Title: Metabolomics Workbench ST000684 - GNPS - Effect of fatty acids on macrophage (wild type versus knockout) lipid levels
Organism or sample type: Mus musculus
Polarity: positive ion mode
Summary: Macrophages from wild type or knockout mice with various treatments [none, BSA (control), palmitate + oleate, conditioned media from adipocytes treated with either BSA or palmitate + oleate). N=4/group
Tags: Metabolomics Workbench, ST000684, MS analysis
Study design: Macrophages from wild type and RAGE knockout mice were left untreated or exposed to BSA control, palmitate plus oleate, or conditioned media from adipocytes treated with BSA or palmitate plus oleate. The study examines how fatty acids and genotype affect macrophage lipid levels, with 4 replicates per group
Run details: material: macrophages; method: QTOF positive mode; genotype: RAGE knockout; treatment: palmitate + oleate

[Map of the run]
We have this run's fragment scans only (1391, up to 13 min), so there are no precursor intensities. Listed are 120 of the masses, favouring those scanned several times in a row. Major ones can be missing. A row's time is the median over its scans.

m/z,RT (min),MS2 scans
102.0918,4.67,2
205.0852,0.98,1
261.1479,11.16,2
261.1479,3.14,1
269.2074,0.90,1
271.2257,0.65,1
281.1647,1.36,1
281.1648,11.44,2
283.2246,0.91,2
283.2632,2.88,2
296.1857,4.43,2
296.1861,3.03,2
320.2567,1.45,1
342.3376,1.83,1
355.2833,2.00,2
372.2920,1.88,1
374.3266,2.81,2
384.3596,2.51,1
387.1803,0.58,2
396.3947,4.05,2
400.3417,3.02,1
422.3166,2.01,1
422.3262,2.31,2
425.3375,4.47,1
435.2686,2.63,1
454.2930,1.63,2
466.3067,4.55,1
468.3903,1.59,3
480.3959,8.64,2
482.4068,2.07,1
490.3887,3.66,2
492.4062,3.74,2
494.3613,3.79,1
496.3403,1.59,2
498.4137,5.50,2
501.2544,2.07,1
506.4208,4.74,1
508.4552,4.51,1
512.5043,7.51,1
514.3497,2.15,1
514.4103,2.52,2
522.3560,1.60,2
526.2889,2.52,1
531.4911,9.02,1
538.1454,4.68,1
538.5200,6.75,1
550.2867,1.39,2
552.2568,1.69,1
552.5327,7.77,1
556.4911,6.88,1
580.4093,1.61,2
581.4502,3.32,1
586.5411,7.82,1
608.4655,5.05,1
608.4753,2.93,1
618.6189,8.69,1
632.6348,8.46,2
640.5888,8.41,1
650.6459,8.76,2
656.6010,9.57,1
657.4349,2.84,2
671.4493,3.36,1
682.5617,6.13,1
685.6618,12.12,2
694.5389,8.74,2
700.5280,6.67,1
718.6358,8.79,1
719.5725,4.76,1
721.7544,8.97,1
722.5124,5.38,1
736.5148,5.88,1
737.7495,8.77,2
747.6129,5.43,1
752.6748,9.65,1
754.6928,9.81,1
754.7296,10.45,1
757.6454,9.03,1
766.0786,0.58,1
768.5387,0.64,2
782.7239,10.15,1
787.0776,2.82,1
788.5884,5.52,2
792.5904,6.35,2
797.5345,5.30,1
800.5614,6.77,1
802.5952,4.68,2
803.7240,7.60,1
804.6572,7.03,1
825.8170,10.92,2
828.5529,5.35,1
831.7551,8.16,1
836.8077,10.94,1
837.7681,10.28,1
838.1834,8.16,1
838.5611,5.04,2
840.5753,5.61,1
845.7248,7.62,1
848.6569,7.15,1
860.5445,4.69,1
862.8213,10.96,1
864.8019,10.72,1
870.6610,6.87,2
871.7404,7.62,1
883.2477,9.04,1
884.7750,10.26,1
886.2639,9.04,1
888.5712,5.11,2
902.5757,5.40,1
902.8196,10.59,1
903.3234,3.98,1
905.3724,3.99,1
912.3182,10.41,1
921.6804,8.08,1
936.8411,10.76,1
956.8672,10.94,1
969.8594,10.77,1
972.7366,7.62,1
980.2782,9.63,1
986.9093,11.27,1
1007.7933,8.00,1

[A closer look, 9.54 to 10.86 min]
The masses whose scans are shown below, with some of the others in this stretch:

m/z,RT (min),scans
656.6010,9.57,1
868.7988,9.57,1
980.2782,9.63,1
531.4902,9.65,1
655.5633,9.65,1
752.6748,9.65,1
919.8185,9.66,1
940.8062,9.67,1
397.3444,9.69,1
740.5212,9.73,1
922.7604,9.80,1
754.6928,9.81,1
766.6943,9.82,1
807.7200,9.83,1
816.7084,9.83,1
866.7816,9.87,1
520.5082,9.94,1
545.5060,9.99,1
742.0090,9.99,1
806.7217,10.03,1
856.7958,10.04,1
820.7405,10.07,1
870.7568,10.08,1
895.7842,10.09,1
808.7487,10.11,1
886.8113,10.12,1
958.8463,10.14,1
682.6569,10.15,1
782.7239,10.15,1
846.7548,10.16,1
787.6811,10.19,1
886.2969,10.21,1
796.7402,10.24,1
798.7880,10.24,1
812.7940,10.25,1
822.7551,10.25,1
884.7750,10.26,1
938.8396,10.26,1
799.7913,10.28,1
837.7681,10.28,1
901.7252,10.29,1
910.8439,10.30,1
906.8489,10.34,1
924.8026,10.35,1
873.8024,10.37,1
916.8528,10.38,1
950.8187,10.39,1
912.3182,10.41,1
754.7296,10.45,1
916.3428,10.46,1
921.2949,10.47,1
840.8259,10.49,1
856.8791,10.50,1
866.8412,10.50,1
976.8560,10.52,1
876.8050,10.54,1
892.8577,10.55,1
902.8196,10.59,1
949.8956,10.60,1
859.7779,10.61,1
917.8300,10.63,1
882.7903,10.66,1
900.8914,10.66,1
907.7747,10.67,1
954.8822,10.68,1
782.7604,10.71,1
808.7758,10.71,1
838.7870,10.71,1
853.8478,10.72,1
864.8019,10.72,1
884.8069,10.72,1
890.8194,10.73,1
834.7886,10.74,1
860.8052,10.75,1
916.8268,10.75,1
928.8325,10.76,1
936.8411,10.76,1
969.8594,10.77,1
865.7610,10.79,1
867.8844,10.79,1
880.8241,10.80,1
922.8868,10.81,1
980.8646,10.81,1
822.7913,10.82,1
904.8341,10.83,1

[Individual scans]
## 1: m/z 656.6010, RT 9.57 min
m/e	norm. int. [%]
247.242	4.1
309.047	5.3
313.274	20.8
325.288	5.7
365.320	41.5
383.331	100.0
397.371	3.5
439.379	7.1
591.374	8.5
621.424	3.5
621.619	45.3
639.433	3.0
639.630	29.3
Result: Likely formula C43H74O3 ([M+NH4]+, ion C43H78NO3+). Confidence 0.93.
Possible structures for C43H74O3 [M+NH4]+ (probability):
  CCCCCCCCCCCCCCCC(=O)OC1CCC2(C)C(=CC(=O)C3C2CCC2(C)C(C(C)CCCC(C)C)CCC32)C1 (in silico), p=0.07
  C=C1CCC(O)CC1=CC=C1CCCC2(C)C1CC(OC(=O)CCCCCCCCCCCCCCC)C2C(C)CCCC(C)C, p=0.05
  something else, p=0.88

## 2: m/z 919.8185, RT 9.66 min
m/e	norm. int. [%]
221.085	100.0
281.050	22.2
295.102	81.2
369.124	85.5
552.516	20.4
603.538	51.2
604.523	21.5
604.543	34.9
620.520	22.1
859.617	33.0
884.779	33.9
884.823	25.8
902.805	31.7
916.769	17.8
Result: Ion formula probably C57H108NO7+. What was isolated is the M+1 isotope of that ion.

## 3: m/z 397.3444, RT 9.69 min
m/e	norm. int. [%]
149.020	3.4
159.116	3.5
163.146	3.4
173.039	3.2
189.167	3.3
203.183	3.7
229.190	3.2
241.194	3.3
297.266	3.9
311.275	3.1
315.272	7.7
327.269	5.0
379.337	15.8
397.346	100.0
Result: Fragments with one fitting formula: 159.116 C12H15+.

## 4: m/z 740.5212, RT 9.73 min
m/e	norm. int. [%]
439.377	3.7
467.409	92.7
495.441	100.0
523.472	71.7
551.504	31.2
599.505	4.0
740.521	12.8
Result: Ion formula probably C39H76NNaO8P+. This ion alone may not settle the call. Confidence 0.61.

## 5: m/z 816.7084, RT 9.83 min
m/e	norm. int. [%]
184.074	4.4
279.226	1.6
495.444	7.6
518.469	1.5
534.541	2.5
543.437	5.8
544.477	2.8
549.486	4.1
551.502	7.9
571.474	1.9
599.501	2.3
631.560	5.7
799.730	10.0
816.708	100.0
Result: Level 4: C51H94NO6+.

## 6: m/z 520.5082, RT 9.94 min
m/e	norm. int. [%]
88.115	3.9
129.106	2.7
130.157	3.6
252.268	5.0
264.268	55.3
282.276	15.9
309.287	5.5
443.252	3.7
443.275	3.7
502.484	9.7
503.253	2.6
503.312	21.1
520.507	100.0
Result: Cer 18:1;O2/16:0, C34H67NO3, [M+H-H2O]+; ceramide by its class-specific fragments.

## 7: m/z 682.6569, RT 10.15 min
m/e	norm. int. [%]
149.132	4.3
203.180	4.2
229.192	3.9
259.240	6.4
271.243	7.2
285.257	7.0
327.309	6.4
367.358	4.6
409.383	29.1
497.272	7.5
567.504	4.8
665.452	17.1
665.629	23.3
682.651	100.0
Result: Losses from the precursor: NH3 to 665.629. Fragments with one fitting formula: 149.132 C11H17+.

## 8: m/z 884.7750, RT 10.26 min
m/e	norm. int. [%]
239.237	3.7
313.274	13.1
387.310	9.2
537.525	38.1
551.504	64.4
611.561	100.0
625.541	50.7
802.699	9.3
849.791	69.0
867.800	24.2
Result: Ion formula probably C56H102NO6+.

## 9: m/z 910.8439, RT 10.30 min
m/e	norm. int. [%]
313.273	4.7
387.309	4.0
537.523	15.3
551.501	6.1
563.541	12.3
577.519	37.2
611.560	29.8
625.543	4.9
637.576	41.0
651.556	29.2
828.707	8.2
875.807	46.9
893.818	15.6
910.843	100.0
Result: Losses from the precursor: NH3 to 893.818, H2O + NH3 to 875.807.

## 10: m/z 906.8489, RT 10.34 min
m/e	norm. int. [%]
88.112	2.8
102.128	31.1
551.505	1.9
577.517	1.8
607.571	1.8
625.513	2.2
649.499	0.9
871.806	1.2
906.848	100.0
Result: Ion formula probably C57H112NO6+. Confidence 0.84. Likely class: Glycerolipids.

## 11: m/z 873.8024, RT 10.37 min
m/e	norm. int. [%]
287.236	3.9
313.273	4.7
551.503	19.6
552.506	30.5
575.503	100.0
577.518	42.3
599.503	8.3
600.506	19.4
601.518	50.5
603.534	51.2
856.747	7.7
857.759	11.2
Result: Ion formula probably C55H105N2O5+. Confidence 0.73.

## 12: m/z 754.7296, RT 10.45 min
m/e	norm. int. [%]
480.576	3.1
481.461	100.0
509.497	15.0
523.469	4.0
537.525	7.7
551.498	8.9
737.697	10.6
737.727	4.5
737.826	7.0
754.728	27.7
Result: Tentative formulas, best first: C47H96NO5+, score 0.57. If right, neutral C47H92O5, [M+NH4]+.

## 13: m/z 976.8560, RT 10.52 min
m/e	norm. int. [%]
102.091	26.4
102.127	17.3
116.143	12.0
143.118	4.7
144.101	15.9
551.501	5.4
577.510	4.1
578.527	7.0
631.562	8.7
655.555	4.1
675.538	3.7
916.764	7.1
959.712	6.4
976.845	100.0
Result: Fragments with one fitting formula: 116.143 C7H18N+, 102.127 C6H16N+, 102.091 C5H12NO+.

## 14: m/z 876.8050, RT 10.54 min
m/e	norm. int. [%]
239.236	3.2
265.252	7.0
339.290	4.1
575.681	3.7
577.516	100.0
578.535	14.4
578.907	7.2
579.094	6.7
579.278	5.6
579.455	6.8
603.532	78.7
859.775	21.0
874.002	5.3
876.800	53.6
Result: Lipid: TG 52:2 (C55H102O6, [M+NH4]+). Only the total of carbons and double bonds is known.

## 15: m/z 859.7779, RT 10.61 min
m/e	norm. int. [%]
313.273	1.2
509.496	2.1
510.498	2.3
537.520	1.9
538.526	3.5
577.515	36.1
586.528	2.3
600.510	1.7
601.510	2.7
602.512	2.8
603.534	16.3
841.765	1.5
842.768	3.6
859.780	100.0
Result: Comes out with scan 14, and the two masses fit one molecule, C55H102O6, as [M+NH4]+ there and [M+H]+ here. The ion is then C55H103O6+.

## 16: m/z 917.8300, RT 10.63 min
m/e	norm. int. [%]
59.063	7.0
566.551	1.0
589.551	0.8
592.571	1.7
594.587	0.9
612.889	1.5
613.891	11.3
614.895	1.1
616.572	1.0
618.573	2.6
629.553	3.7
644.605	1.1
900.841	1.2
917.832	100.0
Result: Ion formula probably C57H109N2O6+. This ion alone may not settle the call.

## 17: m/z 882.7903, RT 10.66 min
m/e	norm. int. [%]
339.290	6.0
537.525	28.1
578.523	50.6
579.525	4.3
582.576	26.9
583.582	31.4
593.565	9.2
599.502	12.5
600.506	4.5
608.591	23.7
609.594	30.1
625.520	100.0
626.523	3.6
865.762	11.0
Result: Ion formula probably C57H104NO5+.

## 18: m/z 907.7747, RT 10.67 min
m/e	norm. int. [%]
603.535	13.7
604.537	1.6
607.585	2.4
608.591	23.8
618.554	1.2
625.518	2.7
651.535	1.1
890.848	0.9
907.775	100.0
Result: Ion formula probably C59H103O6+. Confidence 0.52.

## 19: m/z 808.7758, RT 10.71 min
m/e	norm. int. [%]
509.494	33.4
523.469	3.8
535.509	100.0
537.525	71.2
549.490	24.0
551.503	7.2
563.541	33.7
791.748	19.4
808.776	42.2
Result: Likely formula C51H98O5 ([M+NH4]+, ion C51H102NO5+). Confidence 1.00.

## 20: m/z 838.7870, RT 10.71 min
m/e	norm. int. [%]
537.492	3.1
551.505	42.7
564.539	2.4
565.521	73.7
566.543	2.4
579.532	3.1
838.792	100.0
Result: triacylglycerol; TG 49:0; C52H100O6; [M+NH4]+.

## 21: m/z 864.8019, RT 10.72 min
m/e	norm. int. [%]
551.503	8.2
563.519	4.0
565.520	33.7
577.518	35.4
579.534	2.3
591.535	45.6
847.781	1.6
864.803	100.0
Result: Level 3: TG 51:1 | C54H102O6 | [M+NH4]+. Sum composition; the individual chains are not resolved.

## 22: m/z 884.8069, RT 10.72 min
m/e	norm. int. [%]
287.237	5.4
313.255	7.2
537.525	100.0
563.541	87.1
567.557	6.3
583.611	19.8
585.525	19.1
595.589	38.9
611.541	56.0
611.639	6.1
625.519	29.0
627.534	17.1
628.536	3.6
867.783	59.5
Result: Composition C57H106NO5+; not identified further. Confidence 0.99. Likely class: Glycerolipids.

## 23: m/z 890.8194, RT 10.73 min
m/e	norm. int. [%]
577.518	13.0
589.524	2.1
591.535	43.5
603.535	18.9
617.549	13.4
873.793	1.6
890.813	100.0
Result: triacylglycerol; TG 53:2; C56H104O6; [M+NH4]+.

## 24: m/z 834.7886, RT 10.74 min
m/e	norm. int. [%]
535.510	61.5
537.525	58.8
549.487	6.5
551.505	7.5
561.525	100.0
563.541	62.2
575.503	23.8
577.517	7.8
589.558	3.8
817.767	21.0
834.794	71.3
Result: Likely formula C53H100O5 ([M+NH4]+, ion C53H104NO5+). Confidence 0.99. Likely class: Glycerolipids.

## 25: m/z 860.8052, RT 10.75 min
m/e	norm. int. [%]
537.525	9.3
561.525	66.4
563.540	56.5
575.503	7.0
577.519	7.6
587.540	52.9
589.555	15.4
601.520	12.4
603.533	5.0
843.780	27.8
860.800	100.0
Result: C55H102O5, [M+NH4]+: TG O-52:3 or an isomer (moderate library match).

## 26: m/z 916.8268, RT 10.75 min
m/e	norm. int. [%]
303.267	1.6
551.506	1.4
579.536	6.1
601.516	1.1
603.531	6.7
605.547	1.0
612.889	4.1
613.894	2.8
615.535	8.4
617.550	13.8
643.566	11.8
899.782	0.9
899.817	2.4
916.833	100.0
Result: Likely formula C58H106O6 ([M+NH4]+, ion C58H110NO6+). Confidence 0.98. Likely class: Glycerolipids.

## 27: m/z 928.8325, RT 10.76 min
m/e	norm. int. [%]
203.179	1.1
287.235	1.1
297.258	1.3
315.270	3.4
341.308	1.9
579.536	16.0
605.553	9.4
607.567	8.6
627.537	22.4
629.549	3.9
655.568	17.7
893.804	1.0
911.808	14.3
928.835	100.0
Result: Lipid: TG 56:4 (C59H106O6, [M+NH4]+).

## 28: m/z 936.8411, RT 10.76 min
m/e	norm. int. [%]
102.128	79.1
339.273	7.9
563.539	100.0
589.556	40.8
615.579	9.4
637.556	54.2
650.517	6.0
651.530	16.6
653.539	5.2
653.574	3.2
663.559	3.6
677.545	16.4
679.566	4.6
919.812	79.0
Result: Ion formula probably C61H110NO5+. Confidence 0.54.

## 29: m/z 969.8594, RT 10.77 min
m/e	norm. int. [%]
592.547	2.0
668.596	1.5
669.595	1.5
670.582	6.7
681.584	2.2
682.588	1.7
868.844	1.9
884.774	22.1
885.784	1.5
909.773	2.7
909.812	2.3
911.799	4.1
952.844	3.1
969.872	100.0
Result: Composition C61H113N2O6+; not identified further. This ion alone may not settle the call.

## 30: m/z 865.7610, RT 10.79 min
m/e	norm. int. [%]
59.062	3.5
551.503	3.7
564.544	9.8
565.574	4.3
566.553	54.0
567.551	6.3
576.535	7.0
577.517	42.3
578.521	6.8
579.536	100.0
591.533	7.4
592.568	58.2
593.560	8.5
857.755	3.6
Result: Appears at about the same time as scan 25, and together they fit one molecule, C55H102O5, as [M+NH4]+ there and [M+Na]+ here. That would make the ion C55H102NaO5+.

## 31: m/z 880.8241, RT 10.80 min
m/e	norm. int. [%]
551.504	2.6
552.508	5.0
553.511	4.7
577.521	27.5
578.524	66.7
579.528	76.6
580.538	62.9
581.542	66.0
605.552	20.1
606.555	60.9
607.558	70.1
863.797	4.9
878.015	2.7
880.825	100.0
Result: Ion formula probably C55H108NO6+. What was isolated is the M+2 isotope of that ion.

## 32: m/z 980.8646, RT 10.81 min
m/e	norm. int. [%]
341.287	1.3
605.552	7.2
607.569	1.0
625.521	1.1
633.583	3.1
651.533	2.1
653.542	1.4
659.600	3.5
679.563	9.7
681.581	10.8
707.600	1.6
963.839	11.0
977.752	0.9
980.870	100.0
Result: Composition C63H114NO6+; not identified further. Confidence 0.99.

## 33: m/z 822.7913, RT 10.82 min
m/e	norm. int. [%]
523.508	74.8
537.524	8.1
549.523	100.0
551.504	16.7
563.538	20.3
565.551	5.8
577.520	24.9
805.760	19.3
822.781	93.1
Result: Ion formula probably C52H104NO5+.

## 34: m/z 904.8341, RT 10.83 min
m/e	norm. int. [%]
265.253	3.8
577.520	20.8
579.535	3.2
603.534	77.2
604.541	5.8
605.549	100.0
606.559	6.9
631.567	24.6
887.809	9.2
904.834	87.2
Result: Level 3: TG 54:2 | C57H106O6 | [M+NH4]+. Sum composition; the individual chains are not resolved.

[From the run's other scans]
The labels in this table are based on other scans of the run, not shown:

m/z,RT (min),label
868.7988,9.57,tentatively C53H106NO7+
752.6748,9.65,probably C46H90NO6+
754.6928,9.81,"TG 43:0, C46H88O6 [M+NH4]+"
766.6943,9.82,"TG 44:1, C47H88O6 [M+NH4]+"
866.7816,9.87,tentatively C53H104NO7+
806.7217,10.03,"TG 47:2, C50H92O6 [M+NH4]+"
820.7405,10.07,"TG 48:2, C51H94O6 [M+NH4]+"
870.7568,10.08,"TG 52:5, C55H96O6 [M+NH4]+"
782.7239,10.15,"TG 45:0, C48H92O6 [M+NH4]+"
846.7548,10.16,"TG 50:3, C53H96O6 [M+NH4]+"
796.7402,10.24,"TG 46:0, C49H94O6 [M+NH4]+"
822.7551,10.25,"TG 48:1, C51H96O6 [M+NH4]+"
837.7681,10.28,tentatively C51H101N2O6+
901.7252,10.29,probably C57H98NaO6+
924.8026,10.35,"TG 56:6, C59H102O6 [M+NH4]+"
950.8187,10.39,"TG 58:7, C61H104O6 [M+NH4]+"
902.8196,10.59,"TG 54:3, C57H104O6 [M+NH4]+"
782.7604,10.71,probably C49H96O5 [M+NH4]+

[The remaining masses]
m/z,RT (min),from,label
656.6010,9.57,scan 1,probably C43H74O3 [M+NH4]+
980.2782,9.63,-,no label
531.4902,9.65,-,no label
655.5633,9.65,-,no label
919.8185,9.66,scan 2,perhaps an isotope peak of C57H108NO7+
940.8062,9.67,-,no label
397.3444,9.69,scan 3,no label
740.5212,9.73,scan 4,tentatively C39H76NNaO8P+
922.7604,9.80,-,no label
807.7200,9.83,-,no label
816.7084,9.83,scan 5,C51H94NO6+
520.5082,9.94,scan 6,"Cer 18:1;O2/16:0, C34H67NO3 [M+H-H2O]+"
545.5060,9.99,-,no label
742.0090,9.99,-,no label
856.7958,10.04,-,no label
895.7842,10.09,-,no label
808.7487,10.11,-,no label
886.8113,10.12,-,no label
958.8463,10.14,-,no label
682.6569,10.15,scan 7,no label
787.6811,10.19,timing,probably [M+Na]+ of the molecule that gives 782.7239 (TG 45:0)
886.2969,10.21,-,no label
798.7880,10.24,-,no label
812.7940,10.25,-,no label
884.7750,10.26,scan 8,tentatively C56H102NO6+
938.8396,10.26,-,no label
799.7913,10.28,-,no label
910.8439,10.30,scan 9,no label
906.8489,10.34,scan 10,tentatively C57H112NO6+
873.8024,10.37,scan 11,tentatively C55H105N2O5+
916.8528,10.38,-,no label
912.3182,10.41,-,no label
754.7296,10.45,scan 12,no label
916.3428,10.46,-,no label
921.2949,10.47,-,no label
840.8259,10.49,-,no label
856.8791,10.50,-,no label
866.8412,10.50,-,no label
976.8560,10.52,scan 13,no label
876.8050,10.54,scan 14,"TG 52:2, C55H102O6 [M+NH4]+"
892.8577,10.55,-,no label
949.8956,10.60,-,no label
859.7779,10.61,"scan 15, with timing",probably [M+H]+ of the molecule that gives 876.8050 (TG 52:2)
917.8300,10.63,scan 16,tentatively C57H109N2O6+
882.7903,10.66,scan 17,tentatively C57H104NO5+
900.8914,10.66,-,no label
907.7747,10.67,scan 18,tentatively C59H103O6+
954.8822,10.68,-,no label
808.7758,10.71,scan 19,probably C51H98O5 [M+NH4]+
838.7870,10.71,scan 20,"TG 49:0, C52H100O6 [M+NH4]+"
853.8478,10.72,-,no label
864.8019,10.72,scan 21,"TG 51:1, C54H102O6 [M+NH4]+"
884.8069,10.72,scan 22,C57H106NO5+
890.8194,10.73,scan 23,"TG 53:2, C56H104O6 [M+NH4]+"
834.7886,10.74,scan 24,probably C53H100O5 [M+NH4]+
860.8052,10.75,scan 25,"tentatively TG O-52:3 or an isomer, C55H102O5 [M+NH4]+"
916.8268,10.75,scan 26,probably C58H106O6 [M+NH4]+
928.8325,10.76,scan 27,"TG 56:4, C59H106O6 [M+NH4]+"
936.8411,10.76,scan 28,tentatively C61H110NO5+
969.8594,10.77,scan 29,probably C61H113N2O6+
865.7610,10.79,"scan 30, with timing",probably [M+Na]+ of the molecule that gives 860.8052 (tentatively TG O-52:3 or an isomer)
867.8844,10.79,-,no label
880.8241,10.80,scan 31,perhaps an isotope peak of C55H108NO6+
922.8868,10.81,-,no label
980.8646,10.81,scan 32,C63H114NO6+
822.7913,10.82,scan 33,tentatively C52H104NO5+
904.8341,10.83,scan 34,"TG 54:2, C57H106O6 [M+NH4]+"

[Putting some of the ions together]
- At 10.15 min, 2 masses probably come from one molecule, TG 45:0 (C48H92O6): 782.7239 [M+NH4]+ and 787.6811 [M+Na]+.
- At 10.54 min, 2 masses probably come from one molecule, TG 52:2 (C55H102O6): 876.8050 [M+NH4]+ and 859.7779 [M+H]+.
- At 10.75 min, 2 masses probably come from one molecule, tentatively TG O-52:3 or an isomer (C55H102O5): 860.8052 [M+NH4]+ and 865.7610 [M+Na]+.